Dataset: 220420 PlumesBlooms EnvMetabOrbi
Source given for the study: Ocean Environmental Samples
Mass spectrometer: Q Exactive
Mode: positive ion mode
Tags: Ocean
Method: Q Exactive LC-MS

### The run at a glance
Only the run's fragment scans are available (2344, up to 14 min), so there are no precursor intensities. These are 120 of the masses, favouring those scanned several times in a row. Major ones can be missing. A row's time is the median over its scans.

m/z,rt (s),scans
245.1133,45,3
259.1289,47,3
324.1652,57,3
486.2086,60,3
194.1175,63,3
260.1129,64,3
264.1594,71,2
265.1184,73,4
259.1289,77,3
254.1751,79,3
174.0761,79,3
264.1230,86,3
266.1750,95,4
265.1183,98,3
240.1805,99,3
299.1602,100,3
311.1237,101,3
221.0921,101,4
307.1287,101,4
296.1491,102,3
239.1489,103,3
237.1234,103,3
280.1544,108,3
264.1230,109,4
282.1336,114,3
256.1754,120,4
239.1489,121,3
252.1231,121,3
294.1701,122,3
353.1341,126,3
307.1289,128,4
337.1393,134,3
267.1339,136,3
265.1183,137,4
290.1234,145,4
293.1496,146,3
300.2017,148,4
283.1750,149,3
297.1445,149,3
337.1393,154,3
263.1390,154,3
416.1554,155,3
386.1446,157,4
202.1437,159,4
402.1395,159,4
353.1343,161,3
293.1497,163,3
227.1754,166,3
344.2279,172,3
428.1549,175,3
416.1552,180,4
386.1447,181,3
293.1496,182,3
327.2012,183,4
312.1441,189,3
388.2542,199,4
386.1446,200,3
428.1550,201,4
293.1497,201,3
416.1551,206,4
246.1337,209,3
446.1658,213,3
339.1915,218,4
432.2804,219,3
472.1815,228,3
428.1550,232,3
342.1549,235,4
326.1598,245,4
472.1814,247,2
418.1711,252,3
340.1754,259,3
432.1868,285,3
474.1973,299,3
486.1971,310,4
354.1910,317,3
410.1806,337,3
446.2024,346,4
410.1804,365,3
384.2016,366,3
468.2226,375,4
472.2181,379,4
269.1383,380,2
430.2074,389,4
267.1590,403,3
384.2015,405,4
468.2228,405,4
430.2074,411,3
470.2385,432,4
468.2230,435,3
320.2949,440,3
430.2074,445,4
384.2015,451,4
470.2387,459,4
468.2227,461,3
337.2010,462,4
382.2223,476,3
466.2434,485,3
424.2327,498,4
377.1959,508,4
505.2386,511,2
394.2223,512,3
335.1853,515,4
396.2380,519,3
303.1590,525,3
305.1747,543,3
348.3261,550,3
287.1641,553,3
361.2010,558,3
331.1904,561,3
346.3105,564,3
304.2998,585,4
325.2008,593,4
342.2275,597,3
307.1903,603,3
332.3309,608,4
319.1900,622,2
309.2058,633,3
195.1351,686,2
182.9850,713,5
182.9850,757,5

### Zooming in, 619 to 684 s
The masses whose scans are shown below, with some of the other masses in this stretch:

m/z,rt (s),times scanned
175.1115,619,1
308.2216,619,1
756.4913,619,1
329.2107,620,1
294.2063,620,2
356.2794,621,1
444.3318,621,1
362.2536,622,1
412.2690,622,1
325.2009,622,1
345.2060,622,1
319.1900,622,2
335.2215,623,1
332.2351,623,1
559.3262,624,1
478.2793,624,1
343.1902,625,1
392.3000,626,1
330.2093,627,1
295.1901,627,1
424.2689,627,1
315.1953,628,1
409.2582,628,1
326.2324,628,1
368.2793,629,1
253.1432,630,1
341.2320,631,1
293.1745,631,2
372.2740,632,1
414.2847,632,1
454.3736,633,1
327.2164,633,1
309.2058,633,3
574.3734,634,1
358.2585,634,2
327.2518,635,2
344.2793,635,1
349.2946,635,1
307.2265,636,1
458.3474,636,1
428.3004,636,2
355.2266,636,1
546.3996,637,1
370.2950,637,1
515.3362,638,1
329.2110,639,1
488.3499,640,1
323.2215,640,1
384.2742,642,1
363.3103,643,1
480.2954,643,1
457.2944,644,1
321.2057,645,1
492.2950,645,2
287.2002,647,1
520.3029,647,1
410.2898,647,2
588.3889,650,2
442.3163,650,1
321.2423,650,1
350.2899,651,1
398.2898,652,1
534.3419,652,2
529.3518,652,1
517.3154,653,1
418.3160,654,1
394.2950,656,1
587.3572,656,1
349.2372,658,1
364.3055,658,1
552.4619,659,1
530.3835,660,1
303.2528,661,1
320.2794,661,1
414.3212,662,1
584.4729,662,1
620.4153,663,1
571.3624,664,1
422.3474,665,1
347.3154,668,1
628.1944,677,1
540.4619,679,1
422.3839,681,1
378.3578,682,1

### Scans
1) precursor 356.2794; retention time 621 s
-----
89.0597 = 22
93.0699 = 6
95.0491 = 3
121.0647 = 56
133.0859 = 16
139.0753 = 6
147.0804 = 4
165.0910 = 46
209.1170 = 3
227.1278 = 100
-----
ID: The ion is C20H38NO4+. Likely class: Benzene and substituted derivatives.
Assigned peaks: 93.0699 C7H9+ | 121.0647 C8H9O+ | 139.0753 C8H11O2+ | 165.0910 C10H13O2+ | 227.1278 C12H19O4+

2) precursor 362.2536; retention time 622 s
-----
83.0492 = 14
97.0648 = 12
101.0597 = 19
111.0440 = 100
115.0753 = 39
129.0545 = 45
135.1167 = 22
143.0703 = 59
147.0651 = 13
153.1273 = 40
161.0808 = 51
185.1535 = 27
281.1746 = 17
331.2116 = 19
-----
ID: C18H36NO6+; most likely C18H32O6 as [M+NH4]+. No structure assigned. Likely class: Fatty Acyls.
Assigned peaks: 83.0492 C5H7O+ | 97.0648 C6H9O+ | 101.0597 C5H9O2+ | 111.0440 C6H7O2+ | 115.0753 C6H11O2+ | 129.0545 C6H9O3+ | 135.1167 C10H15+ | 143.0703 C7H11O3+ | 147.0651 C6H11O4+ | 153.1273 C10H17O+ | 161.0808 C7H13O4+ | 185.1535 C11H21O2+ | 281.1746 C16H25O4+ | 331.2116 C17H31O6+ loss of CH5N

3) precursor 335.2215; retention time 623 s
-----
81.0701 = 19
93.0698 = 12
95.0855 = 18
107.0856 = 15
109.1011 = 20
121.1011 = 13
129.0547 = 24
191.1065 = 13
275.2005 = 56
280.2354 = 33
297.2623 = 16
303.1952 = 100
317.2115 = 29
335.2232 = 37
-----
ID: The ion is C20H31O4+.
Assigned peaks: 81.0701 C6H9+ | 93.0698 C7H9+ | 95.0855 C7H11+ | 107.0856 C8H11+ | 109.1011 C8H13+ | 121.1011 C9H13+ | 129.0547 C6H9O3+ | 191.1065 C12H15O2+ | 275.2005 C18H27O2+ loss of C2H4O2 | 303.1952 C19H27O3+ loss of CH4O | 317.2115 C20H29O3+ loss of H2O | 335.2232 C20H31O4+ precursor

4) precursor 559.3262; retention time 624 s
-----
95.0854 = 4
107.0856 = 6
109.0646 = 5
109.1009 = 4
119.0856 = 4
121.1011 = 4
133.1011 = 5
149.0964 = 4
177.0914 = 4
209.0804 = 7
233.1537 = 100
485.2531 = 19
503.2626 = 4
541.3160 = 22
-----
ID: The ion is C32H47O8+.
Assigned peaks: 107.0856 C8H11+ | 109.0646 C7H9O+ | 133.1011 C10H13+ | 177.0914 C11H13O2+ | 209.0804 C11H13O4+ | 233.1537 C15H21O2+ | 485.2531 C28H37O7+ loss of C4H10O | 503.2626 C28H39O8+ loss of C4H8 | 541.3160 C32H45O7+ loss of H2O

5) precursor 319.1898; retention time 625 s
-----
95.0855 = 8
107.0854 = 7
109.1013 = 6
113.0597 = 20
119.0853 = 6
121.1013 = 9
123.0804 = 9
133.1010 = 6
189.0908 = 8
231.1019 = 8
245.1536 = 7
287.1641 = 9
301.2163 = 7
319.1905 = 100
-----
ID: The ion is C19H27O4+.
Assigned peaks: 95.0855 C7H11+ | 107.0854 C8H11+ | 109.1013 C8H13+ | 113.0597 C6H9O2+ | 119.0853 C9H11+ | 121.1013 C9H13+ | 123.0804 C8H11O+ | 133.1010 C10H13+ | 189.0908 C12H13O2+ | 231.1019 C14H15O3+ loss of C5H12O | 245.1536 C16H21O2+ loss of C3H6O2 | 287.1641 C18H23O3+ loss of CH4O | 319.1905 C19H27O4+ precursor

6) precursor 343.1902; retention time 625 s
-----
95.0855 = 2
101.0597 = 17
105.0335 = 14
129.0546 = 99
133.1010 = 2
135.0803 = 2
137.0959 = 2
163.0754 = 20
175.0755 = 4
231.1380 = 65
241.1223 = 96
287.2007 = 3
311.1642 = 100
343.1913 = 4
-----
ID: The ion is C21H27O4+.
Assigned peaks: 101.0597 C5H9O2+ | 105.0335 C7H5O+ | 129.0546 C6H9O3+ | 163.0754 C10H11O2+ | 175.0755 C11H11O2+ | 231.1380 C15H19O2+ | 241.1223 C16H17O2+ | 311.1642 C20H23O3+ loss of CH4O | 343.1913 C21H27O4+ precursor

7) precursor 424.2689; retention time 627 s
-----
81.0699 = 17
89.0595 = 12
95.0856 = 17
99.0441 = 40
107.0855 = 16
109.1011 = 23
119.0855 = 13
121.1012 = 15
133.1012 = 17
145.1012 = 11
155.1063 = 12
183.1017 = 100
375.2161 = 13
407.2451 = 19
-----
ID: C23H38NO6+; most likely C23H34O6 as [M+NH4]+. No structure assigned.
Assigned peaks: 81.0699 C6H9+ | 95.0856 C7H11+ | 99.0441 C5H7O2+ | 107.0855 C8H11+ | 109.1011 C8H13+ | 119.0855 C9H11+ | 121.1012 C9H13+ | 133.1012 C10H13+ | 145.1012 C11H13+ | 155.1063 C9H15O2+ | 183.1017 C10H15O3+ | 375.2161 C22H31O5+

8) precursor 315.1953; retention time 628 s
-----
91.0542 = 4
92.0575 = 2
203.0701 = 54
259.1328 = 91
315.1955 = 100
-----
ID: The ion is C20H27O3+.
Assigned peaks: 91.0542 C7H7+ | 203.0701 C12H11O3+ | 259.1328 C16H19O3+ loss of C4H8 | 315.1955 C20H27O3+ precursor

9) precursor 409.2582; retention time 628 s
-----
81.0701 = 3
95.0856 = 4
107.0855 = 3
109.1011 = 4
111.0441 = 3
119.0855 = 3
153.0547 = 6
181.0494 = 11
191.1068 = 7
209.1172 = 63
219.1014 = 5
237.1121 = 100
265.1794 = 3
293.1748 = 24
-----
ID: Best ion formula, uncertain: C23H37O6+.
Assigned peaks: 153.0547 C8H9O3+ | 181.0494 C9H9O4+ | 191.1068 C12H15O2+ | 209.1172 C12H17O3+ | 219.1014 C13H15O3+ | 237.1121 C13H17O4+ | 293.1748 C17H25O4+

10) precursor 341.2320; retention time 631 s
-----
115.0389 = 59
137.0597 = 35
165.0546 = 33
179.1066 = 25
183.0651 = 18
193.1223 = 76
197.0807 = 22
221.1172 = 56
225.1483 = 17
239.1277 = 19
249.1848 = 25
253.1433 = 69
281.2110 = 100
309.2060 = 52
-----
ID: C19H33O5+; most likely C19H32O5 as [M+H]+. No structure assigned.
Assigned peaks: 115.0389 C5H7O3+ | 137.0597 C8H9O2+ | 165.0546 C9H9O3+ | 179.1066 C11H15O2+ | 183.0651 C9H11O4+ | 193.1223 C12H17O2+ | 197.0807 C10H13O4+ | 225.1483 C13H21O3+ | 239.1277 C13H19O4+ | 249.1848 C16H25O2+ loss of C3H8O3 | 253.1433 C14H21O4+ loss of C5H12O | 281.2110 C17H29O3+ loss of C2H4O2 | 309.2060 C18H29O4+ loss of CH4O

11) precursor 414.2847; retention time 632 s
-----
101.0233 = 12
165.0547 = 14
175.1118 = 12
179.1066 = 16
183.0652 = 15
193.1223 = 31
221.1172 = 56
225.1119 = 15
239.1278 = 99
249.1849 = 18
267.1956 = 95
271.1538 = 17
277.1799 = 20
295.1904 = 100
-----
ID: C22H40NO6+; most likely C22H36O6 as [M+NH4]+. No structure assigned.
Assigned peaks: 101.0233 C4H5O3+ | 165.0547 C9H9O3+ | 175.1118 C12H15O+ | 179.1066 C11H15O2+ | 183.0652 C9H11O4+ | 193.1223 C12H17O2+ | 221.1172 C13H17O3+ | 225.1119 C12H17O4+ | 239.1278 C13H19O4+ | 249.1849 C16H25O2+ | 267.1956 C16H27O3+ | 271.1538 C14H23O5+ | 295.1904 C17H27O4+

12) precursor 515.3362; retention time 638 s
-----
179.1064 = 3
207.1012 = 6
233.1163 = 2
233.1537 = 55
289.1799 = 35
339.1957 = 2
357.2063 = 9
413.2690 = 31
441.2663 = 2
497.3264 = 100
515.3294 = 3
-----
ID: The ion is C31H47O6+.
Assigned peaks: 207.1012 C12H15O3+ | 233.1537 C15H21O2+ | 289.1799 C18H25O3+ | 357.2063 C22H29O4+ | 413.2690 C26H37O4+ | 497.3264 C31H45O5+ loss of H2O

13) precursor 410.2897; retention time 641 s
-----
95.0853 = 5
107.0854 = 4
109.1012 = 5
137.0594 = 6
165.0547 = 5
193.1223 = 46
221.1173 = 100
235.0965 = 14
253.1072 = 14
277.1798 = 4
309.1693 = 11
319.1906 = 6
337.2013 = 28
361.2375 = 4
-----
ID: Best ion formula, uncertain: C23H40NO5+.
Assigned peaks: 95.0853 C7H11+ | 109.1012 C8H13+ | 137.0594 C8H9O2+ | 165.0547 C9H9O3+ | 193.1223 C12H17O2+ | 221.1173 C13H17O3+ | 253.1072 C13H17O5+ | 309.1693 C17H25O5+ | 337.2013 C19H29O5+ loss of C4H11N

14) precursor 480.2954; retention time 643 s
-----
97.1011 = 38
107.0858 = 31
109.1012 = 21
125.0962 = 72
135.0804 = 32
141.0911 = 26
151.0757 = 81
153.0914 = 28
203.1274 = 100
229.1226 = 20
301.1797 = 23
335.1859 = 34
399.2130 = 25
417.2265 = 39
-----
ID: C26H42NO7+; most likely C26H38O7 as [M+NH4]+. No structure assigned.
Assigned peaks: 97.1011 C7H13+ | 107.0858 C8H11+ | 109.1012 C8H13+ | 125.0962 C8H13O+ | 135.0804 C9H11O+ | 141.0911 C8H13O2+ | 151.0757 C9H11O2+ | 153.0914 C9H13O2+ | 203.1274 C10H19O4+ | 229.1226 C15H17O2+ | 301.1797 C19H25O3+ | 335.1859 C19H27O5+ | 417.2265 C24H33O6+

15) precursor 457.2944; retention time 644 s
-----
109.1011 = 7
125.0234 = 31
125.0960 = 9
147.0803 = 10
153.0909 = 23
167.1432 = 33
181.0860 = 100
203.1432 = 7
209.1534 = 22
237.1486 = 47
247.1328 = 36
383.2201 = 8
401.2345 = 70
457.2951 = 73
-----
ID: The ion is C28H41O5+.
Assigned peaks: 109.1011 C8H13+ | 125.0234 C6H5O3+ | 125.0960 C8H13O+ | 147.0803 C10H11O+ | 153.0909 C9H13O2+ | 167.1432 C11H19O+ | 181.0860 C10H13O3+ | 203.1432 C14H19O+ | 209.1534 C13H21O2+ | 237.1486 C14H21O3+ | 247.1328 C15H19O3+ | 457.2951 C28H41O5+ precursor

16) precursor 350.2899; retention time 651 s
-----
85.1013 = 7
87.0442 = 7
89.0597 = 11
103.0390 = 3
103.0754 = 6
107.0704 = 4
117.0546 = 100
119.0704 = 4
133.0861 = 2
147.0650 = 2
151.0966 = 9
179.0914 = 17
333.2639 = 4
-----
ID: C18H40NO5+; most likely C18H36O5 as [M+NH4]+. No structure assigned. Likely class: Carboxylic acids and derivatives.
Assigned peaks: 85.1013 C6H13+ | 87.0442 C4H7O2+ | 103.0754 C5H11O2+ | 107.0704 C4H11O3+ | 117.0546 C5H9O3+ | 151.0966 C6H15O4+ | 179.0914 C7H15O5+ | 333.2639 C18H37O5+ loss of NH3
Candidates for C18H36O5 [M+NH4]+, with the chance of each: 0.08 CCCCCCCCCCCOCCOCCOCC(=O)OC (in silico) | 0.04 CCCCCCCCCCCOCCOCCOCCOC=O (in silico) | 0.88 something else

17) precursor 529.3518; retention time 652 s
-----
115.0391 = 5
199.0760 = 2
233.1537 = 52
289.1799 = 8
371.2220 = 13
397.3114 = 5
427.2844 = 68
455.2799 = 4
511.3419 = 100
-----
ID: The ion is C32H49O6+. Likely class: Prenol lipids.
Assigned peaks: 115.0391 C5H7O3+ | 233.1537 C15H21O2+ | 289.1799 C18H25O3+ | 371.2220 C23H31O4+ | 397.3114 C27H41O2+ | 427.2844 C27H39O4+ | 511.3419 C32H47O5+ loss of H2O

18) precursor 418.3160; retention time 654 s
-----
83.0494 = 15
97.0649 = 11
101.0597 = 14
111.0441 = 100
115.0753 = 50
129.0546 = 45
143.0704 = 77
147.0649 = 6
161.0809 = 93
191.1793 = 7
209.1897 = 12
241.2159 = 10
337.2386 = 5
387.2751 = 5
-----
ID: C22H44NO6+; most likely C22H40O6 as [M+NH4]+. No structure assigned. Likely class: Fatty Acyls.
Assigned peaks: 83.0494 C5H7O+ | 97.0649 C6H9O+ | 101.0597 C5H9O2+ | 111.0441 C6H7O2+ | 115.0753 C6H11O2+ | 129.0546 C6H9O3+ | 143.0704 C7H11O3+ | 147.0649 C6H11O4+ | 161.0809 C7H13O4+ | 191.1793 C14H23+ | 209.1897 C14H25O+ | 241.2159 C15H29O2+ | 387.2751 C21H39O6+ loss of CH5N

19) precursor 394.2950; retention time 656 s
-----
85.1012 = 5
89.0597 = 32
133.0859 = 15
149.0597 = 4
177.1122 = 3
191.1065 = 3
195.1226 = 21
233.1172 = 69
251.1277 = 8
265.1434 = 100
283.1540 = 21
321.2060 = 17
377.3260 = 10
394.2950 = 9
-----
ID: Best ion formula, uncertain: C23H40NO4+. This ion alone may not settle the call.
Assigned peaks: 85.1012 C6H13+ | 251.1277 C14H19O4+ | 265.1434 C15H21O4+ | 321.2060 C19H29O4+ loss of C4H11N | 394.2950 C23H40NO4+ precursor

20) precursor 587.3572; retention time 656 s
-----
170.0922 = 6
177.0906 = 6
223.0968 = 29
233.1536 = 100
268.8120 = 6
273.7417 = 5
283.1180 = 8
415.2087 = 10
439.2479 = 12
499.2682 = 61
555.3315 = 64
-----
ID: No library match. Ranked ion formulas (unconfirmed): C34H51O8+ 0.83. The first would be C34H50O8 as [M+H]+. Under C34H51O8+: peaks explained: 555.3315 C33H47O7+, 499.2682 C29H39O7+, 439.2479 C27H35O5+, 283.1180 C14H19O6+, 233.1536 C15H21O2+, 223.0968 C12H15O4+, 177.0906 C11H13O2+. Neutral losses: CH4O to 555.3315.

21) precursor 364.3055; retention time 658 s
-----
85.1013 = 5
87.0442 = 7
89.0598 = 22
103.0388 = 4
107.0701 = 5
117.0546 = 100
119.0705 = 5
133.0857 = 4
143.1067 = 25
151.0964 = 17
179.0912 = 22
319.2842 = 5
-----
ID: [M+NH4]+ of C19H38O5; a weak lead is methyl 2-[2-(2-dodecoxyethoxy)ethoxy]acetate, CCCCCCCCCCCCOCCOCCOCC(=O)OC or something close to it.
Assigned peaks: 85.1013 C6H13+ | 87.0442 C4H7O2+ | 107.0701 C4H11O3+ | 117.0546 C5H9O3+ | 119.0705 C5H11O3+ | 143.1067 C8H15O2+ | 151.0964 C6H15O4+ | 179.0912 C7H15O5+ | 319.2842 C18H39O4+ loss of CH3NO

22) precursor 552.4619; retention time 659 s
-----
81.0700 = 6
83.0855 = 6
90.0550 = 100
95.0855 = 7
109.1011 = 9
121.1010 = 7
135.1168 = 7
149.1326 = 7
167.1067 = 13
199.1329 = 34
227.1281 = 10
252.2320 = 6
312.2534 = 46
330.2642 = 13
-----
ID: The ion is C33H62NO5+. Likely class: Carboxylic acids and derivatives.
Assigned peaks: 81.0700 C6H9+ | 83.0855 C6H11+ | 90.0550 C3H8NO2+ | 95.0855 C7H11+ | 109.1011 C8H13+ | 121.1010 C9H13+ | 135.1168 C10H15+ | 149.1326 C11H17+ | 167.1067 C10H15O2+ | 199.1329 C11H19O3+ | 227.1281 C12H19O4+ | 252.2320 C16H30NO+ | 312.2534 C18H34NO3+ | 330.2642 C18H36NO4+

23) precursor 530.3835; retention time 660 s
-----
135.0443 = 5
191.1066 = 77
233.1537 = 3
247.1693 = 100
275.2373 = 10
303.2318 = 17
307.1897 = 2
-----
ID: The ion is C32H52NO5+.
Assigned peaks: 135.0443 C8H7O2+ | 191.1066 C12H15O2+ | 247.1693 C16H23O2+ | 275.2373 C19H31O+ | 303.2318 C20H31O2+

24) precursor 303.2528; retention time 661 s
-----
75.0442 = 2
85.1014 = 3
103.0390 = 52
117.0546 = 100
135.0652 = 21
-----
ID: C17H35O4+; most likely C17H34O4 as [M+H]+. No structure assigned.
Assigned peaks: 103.0390 C4H7O3+ | 117.0546 C5H9O3+ | 135.0652 C5H11O4+

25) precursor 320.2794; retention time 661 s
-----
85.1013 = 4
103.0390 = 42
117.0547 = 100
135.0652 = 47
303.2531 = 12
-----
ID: Elutes with scan 24, and together they fit one molecule, C17H34O4, as [M+H]+ there and [M+NH4]+ here. [M+NH4]+ of C17H34O4; a weak lead is methyl 2-(2-dodecoxyethoxy)acetate, CCCCCCCCCCCCOCCOCC(=O)OC or something close to it.
Assigned peaks: 103.0390 C4H7O3+ | 117.0547 C5H9O3+ | 135.0652 C5H11O4+ | 303.2531 C17H35O4+ loss of NH3
Candidates for C17H34O4 [M+NH4]+, with the chance of each: 0.42 methyl 2-(2-dodecoxyethoxy)acetate, CCCCCCCCCCCCOCCOCC(=O)OC | 0.58 something else

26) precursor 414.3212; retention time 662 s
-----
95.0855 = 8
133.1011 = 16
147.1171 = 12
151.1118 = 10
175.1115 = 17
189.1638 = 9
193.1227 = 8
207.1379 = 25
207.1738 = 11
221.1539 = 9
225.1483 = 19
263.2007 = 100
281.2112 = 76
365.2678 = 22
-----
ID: C23H44NO5+; most likely C23H40O5 as [M+NH4]+. No structure assigned.
Assigned peaks: 95.0855 C7H11+ | 133.1011 C10H13+ | 147.1171 C11H15+ | 151.1118 C10H15O+ | 175.1115 C12H15O+ | 189.1638 C14H21+ | 193.1227 C12H17O2+ | 207.1379 C13H19O2+ | 207.1738 C14H23O+ | 221.1539 C14H21O2+ | 225.1483 C13H21O3+ | 281.2112 C17H29O3+ | 365.2678 C22H37O4+

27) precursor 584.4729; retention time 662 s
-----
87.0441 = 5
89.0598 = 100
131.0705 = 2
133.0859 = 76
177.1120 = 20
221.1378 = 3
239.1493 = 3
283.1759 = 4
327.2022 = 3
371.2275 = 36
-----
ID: [M+NH4]+ of C30H62O9; a weak lead is CCCCCCCCCCCCCCOCCOCCOCCOCCOCCOCCOCCOCCO or something close to it. Likely class: Organooxygen compounds.
Assigned peaks: 87.0441 C4H7O2+ | 89.0598 C4H9O2+ | 133.0859 C6H13O3+ | 177.1120 C8H17O4+ | 371.2275 C16H35O9+

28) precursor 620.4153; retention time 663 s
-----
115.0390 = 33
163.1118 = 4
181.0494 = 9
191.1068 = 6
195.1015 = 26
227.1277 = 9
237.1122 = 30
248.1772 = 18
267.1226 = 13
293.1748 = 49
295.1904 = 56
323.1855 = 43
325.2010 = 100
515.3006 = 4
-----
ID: C35H58NO8+; most likely C35H54O8 as [M+NH4]+. No structure assigned.
Assigned peaks: 115.0390 C5H7O3+ | 163.1118 C11H15O+ | 181.0494 C9H9O4+ | 191.1068 C12H15O2+ | 195.1015 C11H15O3+ | 227.1277 C12H19O4+ | 237.1122 C13H17O4+ | 248.1772 C16H24O2+• | 267.1226 C14H19O5+ | 293.1748 C17H25O4+ | 295.1904 C17H27O4+ | 323.1855 C18H27O5+ | 325.2010 C18H29O5+

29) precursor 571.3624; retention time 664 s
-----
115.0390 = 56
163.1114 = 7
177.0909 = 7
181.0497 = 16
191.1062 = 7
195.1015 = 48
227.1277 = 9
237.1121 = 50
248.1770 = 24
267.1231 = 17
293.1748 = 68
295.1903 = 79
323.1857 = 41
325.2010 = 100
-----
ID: C34H51O7+; most likely C34H50O7 as [M+H]+. No structure assigned.
Assigned peaks: 115.0390 C5H7O3+ | 163.1114 C11H15O+ | 177.0909 C11H13O2+ | 181.0497 C9H9O4+ | 191.1062 C12H15O2+ | 195.1015 C11H15O3+ | 227.1277 C12H19O4+ | 237.1121 C13H17O4+ | 248.1770 C16H24O2+• | 267.1231 C14H19O5+ | 293.1748 C17H25O4+ | 295.1903 C17H27O4+ | 323.1857 C18H27O5+ | 325.2010 C18H29O5+

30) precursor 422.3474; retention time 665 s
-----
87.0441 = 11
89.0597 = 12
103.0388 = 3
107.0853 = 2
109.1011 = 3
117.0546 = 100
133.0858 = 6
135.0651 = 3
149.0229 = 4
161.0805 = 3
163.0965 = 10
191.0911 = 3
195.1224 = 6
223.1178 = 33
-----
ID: [M+NH4]+ of C22H44O6; a weak lead is methyl 2-[2-[2-(2-tridecoxyethoxy)ethoxy]ethoxy]acetate, CCCCCCCCCCCCCOCCOCCOCCOCC(=O)OC or something close to it. Likely class: Carboxylic acids and derivatives.
Assigned peaks: 87.0441 C4H7O2+ | 117.0546 C5H9O3+ | 163.0965 C7H15O4+ | 195.1224 C8H19O5+ | 223.1178 C9H19O6+

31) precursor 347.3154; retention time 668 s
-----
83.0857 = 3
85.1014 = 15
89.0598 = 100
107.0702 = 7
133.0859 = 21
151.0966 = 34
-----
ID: [M+H]+ of C20H42O4; probably 2-[2-(2-tetradecoxyethoxy)ethoxy]ethanol, CCCCCCCCCCCCCCOCCOCCOCCO or a near isomer. Likely class: Organooxygen compounds.
Assigned peaks: 85.1014 C6H13+ | 107.0702 C4H11O3+ | 151.0966 C6H15O4+

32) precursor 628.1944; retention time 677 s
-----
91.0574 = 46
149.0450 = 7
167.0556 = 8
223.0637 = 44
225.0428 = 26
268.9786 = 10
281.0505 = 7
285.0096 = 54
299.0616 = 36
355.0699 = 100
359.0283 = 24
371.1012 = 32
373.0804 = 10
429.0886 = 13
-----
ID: Likely siloxane background ion.

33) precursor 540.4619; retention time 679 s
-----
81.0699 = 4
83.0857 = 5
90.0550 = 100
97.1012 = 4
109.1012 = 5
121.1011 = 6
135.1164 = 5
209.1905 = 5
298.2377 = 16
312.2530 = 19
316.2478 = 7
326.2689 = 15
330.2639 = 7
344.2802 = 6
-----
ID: C32H62NO5+; most likely C32H61NO5 as [M+H]+. No structure assigned. Likely class: Carboxylic acids and derivatives.
Assigned peaks: 81.0699 C6H9+ | 83.0857 C6H11+ | 90.0550 C3H8NO2+ | 109.1012 C8H13+ | 121.1011 C9H13+ | 135.1164 C10H15+ | 209.1905 C14H25O+ | 298.2377 C17H32NO3+ | 312.2530 C18H34NO3+ | 316.2478 C17H34NO4+ | 326.2689 C19H36NO3+ | 330.2639 C18H36NO4+ | 344.2802 C19H38NO4+

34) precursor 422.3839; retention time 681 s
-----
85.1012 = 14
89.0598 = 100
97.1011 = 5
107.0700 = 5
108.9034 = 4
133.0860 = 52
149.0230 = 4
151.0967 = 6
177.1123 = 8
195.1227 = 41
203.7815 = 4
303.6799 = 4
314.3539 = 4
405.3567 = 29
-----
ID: [M+NH4]+ of C23H48O5; a weak lead is 2-[2-[2-(2-pentadecoxyethoxy)ethoxy]ethoxy]ethanol, CCCCCCCCCCCCCCCOCCOCCOCCOCCO or something close to it. Likely class: Organooxygen compounds.
Assigned peaks: 85.1012 C6H13+ | 97.1011 C7H13+ | 107.0700 C4H11O3+ | 151.0967 C6H15O4+ | 195.1227 C8H19O5+ | 405.3567 C23H49O5+ loss of NH3

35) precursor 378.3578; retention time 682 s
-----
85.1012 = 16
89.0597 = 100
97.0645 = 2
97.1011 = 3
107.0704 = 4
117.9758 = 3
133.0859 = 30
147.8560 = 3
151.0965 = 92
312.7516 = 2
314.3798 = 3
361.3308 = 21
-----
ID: [M+NH4]+ of C21H44O4; a weak lead is 2-[2-(2-pentadecoxyethoxy)ethoxy]ethanol, CCCCCCCCCCCCCCCOCCOCCOCCO or something close to it. Likely class: Organooxygen compounds.
Assigned peaks: 85.1012 C6H13+ | 151.0965 C6H15O4+ | 361.3308 C21H45O4+ loss of NH3

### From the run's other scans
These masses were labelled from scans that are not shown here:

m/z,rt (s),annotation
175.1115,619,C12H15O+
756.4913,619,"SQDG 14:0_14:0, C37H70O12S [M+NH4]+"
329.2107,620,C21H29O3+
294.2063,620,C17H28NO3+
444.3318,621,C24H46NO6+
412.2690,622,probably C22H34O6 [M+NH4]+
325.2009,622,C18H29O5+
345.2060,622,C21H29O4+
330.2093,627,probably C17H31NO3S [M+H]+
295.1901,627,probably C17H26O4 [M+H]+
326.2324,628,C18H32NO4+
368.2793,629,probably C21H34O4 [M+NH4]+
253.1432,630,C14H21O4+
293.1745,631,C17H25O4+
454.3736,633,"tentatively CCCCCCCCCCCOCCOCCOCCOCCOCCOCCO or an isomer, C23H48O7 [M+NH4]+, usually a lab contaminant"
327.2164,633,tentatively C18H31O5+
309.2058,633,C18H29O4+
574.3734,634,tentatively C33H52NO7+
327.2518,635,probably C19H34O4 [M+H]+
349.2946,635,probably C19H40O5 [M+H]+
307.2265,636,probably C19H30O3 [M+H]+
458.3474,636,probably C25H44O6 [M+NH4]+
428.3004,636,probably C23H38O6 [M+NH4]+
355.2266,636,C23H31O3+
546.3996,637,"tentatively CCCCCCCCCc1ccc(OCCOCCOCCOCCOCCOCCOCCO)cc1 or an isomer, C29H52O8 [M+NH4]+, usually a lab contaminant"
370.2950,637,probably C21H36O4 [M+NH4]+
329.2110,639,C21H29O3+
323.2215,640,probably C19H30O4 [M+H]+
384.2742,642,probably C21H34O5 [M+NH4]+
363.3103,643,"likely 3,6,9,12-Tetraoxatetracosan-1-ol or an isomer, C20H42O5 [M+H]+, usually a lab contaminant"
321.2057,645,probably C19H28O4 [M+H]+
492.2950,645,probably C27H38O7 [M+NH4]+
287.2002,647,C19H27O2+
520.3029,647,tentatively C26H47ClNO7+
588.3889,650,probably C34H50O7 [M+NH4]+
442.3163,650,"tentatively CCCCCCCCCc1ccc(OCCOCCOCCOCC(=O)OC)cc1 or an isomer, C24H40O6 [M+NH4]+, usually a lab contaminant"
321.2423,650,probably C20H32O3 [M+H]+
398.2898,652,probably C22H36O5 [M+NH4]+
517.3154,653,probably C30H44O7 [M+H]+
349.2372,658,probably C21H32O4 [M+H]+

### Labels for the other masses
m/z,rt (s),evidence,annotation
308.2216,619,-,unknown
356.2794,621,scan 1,C20H38NO4+
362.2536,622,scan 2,probably C18H32O6 [M+NH4]+
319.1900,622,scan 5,C19H27O4+
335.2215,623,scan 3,C20H31O4+
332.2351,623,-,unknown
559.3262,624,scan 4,C32H47O8+
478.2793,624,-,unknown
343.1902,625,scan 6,C21H27O4+
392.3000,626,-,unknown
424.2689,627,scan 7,probably C23H34O6 [M+NH4]+
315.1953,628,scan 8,C20H27O3+
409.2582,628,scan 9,tentatively C23H37O6+
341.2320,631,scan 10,probably C19H32O5 [M+H]+
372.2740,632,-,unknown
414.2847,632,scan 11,probably C22H36O6 [M+NH4]+
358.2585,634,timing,probably [M+NH4]+ of the molecule that gives 341.2320 (C19H32O5)
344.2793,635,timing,probably [M+NH4]+ of the molecule that gives 327.2518 (C19H34O4)
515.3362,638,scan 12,C31H47O6+
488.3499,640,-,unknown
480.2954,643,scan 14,probably C26H38O7 [M+NH4]+
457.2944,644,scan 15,C28H41O5+
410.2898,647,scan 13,tentatively C23H40NO5+
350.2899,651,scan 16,probably C18H36O5 [M+NH4]+
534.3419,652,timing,probably [M+NH4]+ of the molecule that gives 517.3154 (C30H44O7)
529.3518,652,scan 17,C32H49O6+
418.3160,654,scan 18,probably C22H40O6 [M+NH4]+
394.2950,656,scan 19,tentatively C23H40NO4+
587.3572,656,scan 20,unknown
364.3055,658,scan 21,"tentatively methyl 2-[2-(2-dodecoxyethoxy)ethoxy]acetate or an isomer, C19H38O5 [M+NH4]+, usually a lab contaminant"
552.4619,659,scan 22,C33H62NO5+
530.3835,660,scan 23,C32H52NO5+
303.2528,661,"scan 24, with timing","probably [M+H]+ of the molecule that gives 320.2794 (tentatively methyl 2-(2-dodecoxyethoxy)acetate or an isomer), usually a lab contaminant"
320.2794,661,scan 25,"tentatively methyl 2-(2-dodecoxyethoxy)acetate or an isomer, C17H34O4 [M+NH4]+, usually a lab contaminant"
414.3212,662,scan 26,probably C23H40O5 [M+NH4]+
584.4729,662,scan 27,"tentatively CCCCCCCCCCCCCCOCCOCCOCCOCCOCCOCCOCCOCCO or an isomer, C30H62O9 [M+NH4]+, usually a lab contaminant"
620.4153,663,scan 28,probably C35H54O8 [M+NH4]+
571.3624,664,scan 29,probably C34H50O7 [M+H]+
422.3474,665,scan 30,"tentatively methyl 2-[2-[2-(2-tridecoxyethoxy)ethoxy]ethoxy]acetate or an isomer, C22H44O6 [M+NH4]+, usually a lab contaminant"
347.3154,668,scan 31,"likely 2-[2-(2-tetradecoxyethoxy)ethoxy]ethanol or an isomer, C20H42O4 [M+H]+, usually a lab contaminant"
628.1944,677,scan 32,probably a siloxane background ion
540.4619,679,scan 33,probably C32H61NO5 [M+H]+
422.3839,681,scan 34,"tentatively 2-[2-[2-(2-pentadecoxyethoxy)ethoxy]ethoxy]ethanol or an isomer, C23H48O5 [M+NH4]+, usually a lab contaminant"
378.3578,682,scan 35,"tentatively 2-[2-(2-pentadecoxyethoxy)ethoxy]ethanol or an isomer, C21H44O4 [M+NH4]+, usually a lab contaminant"

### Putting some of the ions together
- At 631 s, 2 masses probably come from one molecule, C19H32O5: 341.2320 [M+H]+ and 358.2585 [M+NH4]+.
- At 635 s, 2 masses probably come from one molecule, C19H34O4: 327.2518 [M+H]+ and 344.2793 [M+NH4]+.
- At 653 s, 2 masses probably come from one molecule, C30H44O7: 517.3154 [M+H]+ and 534.3419 [M+NH4]+.
- At 661 s, 2 masses probably come from one molecule, tentatively methyl 2-(2-dodecoxyethoxy)acetate or an isomer (C17H34O4), usually a lab contaminant: 320.2794 [M+NH4]+ and 303.2528 [M+H]+.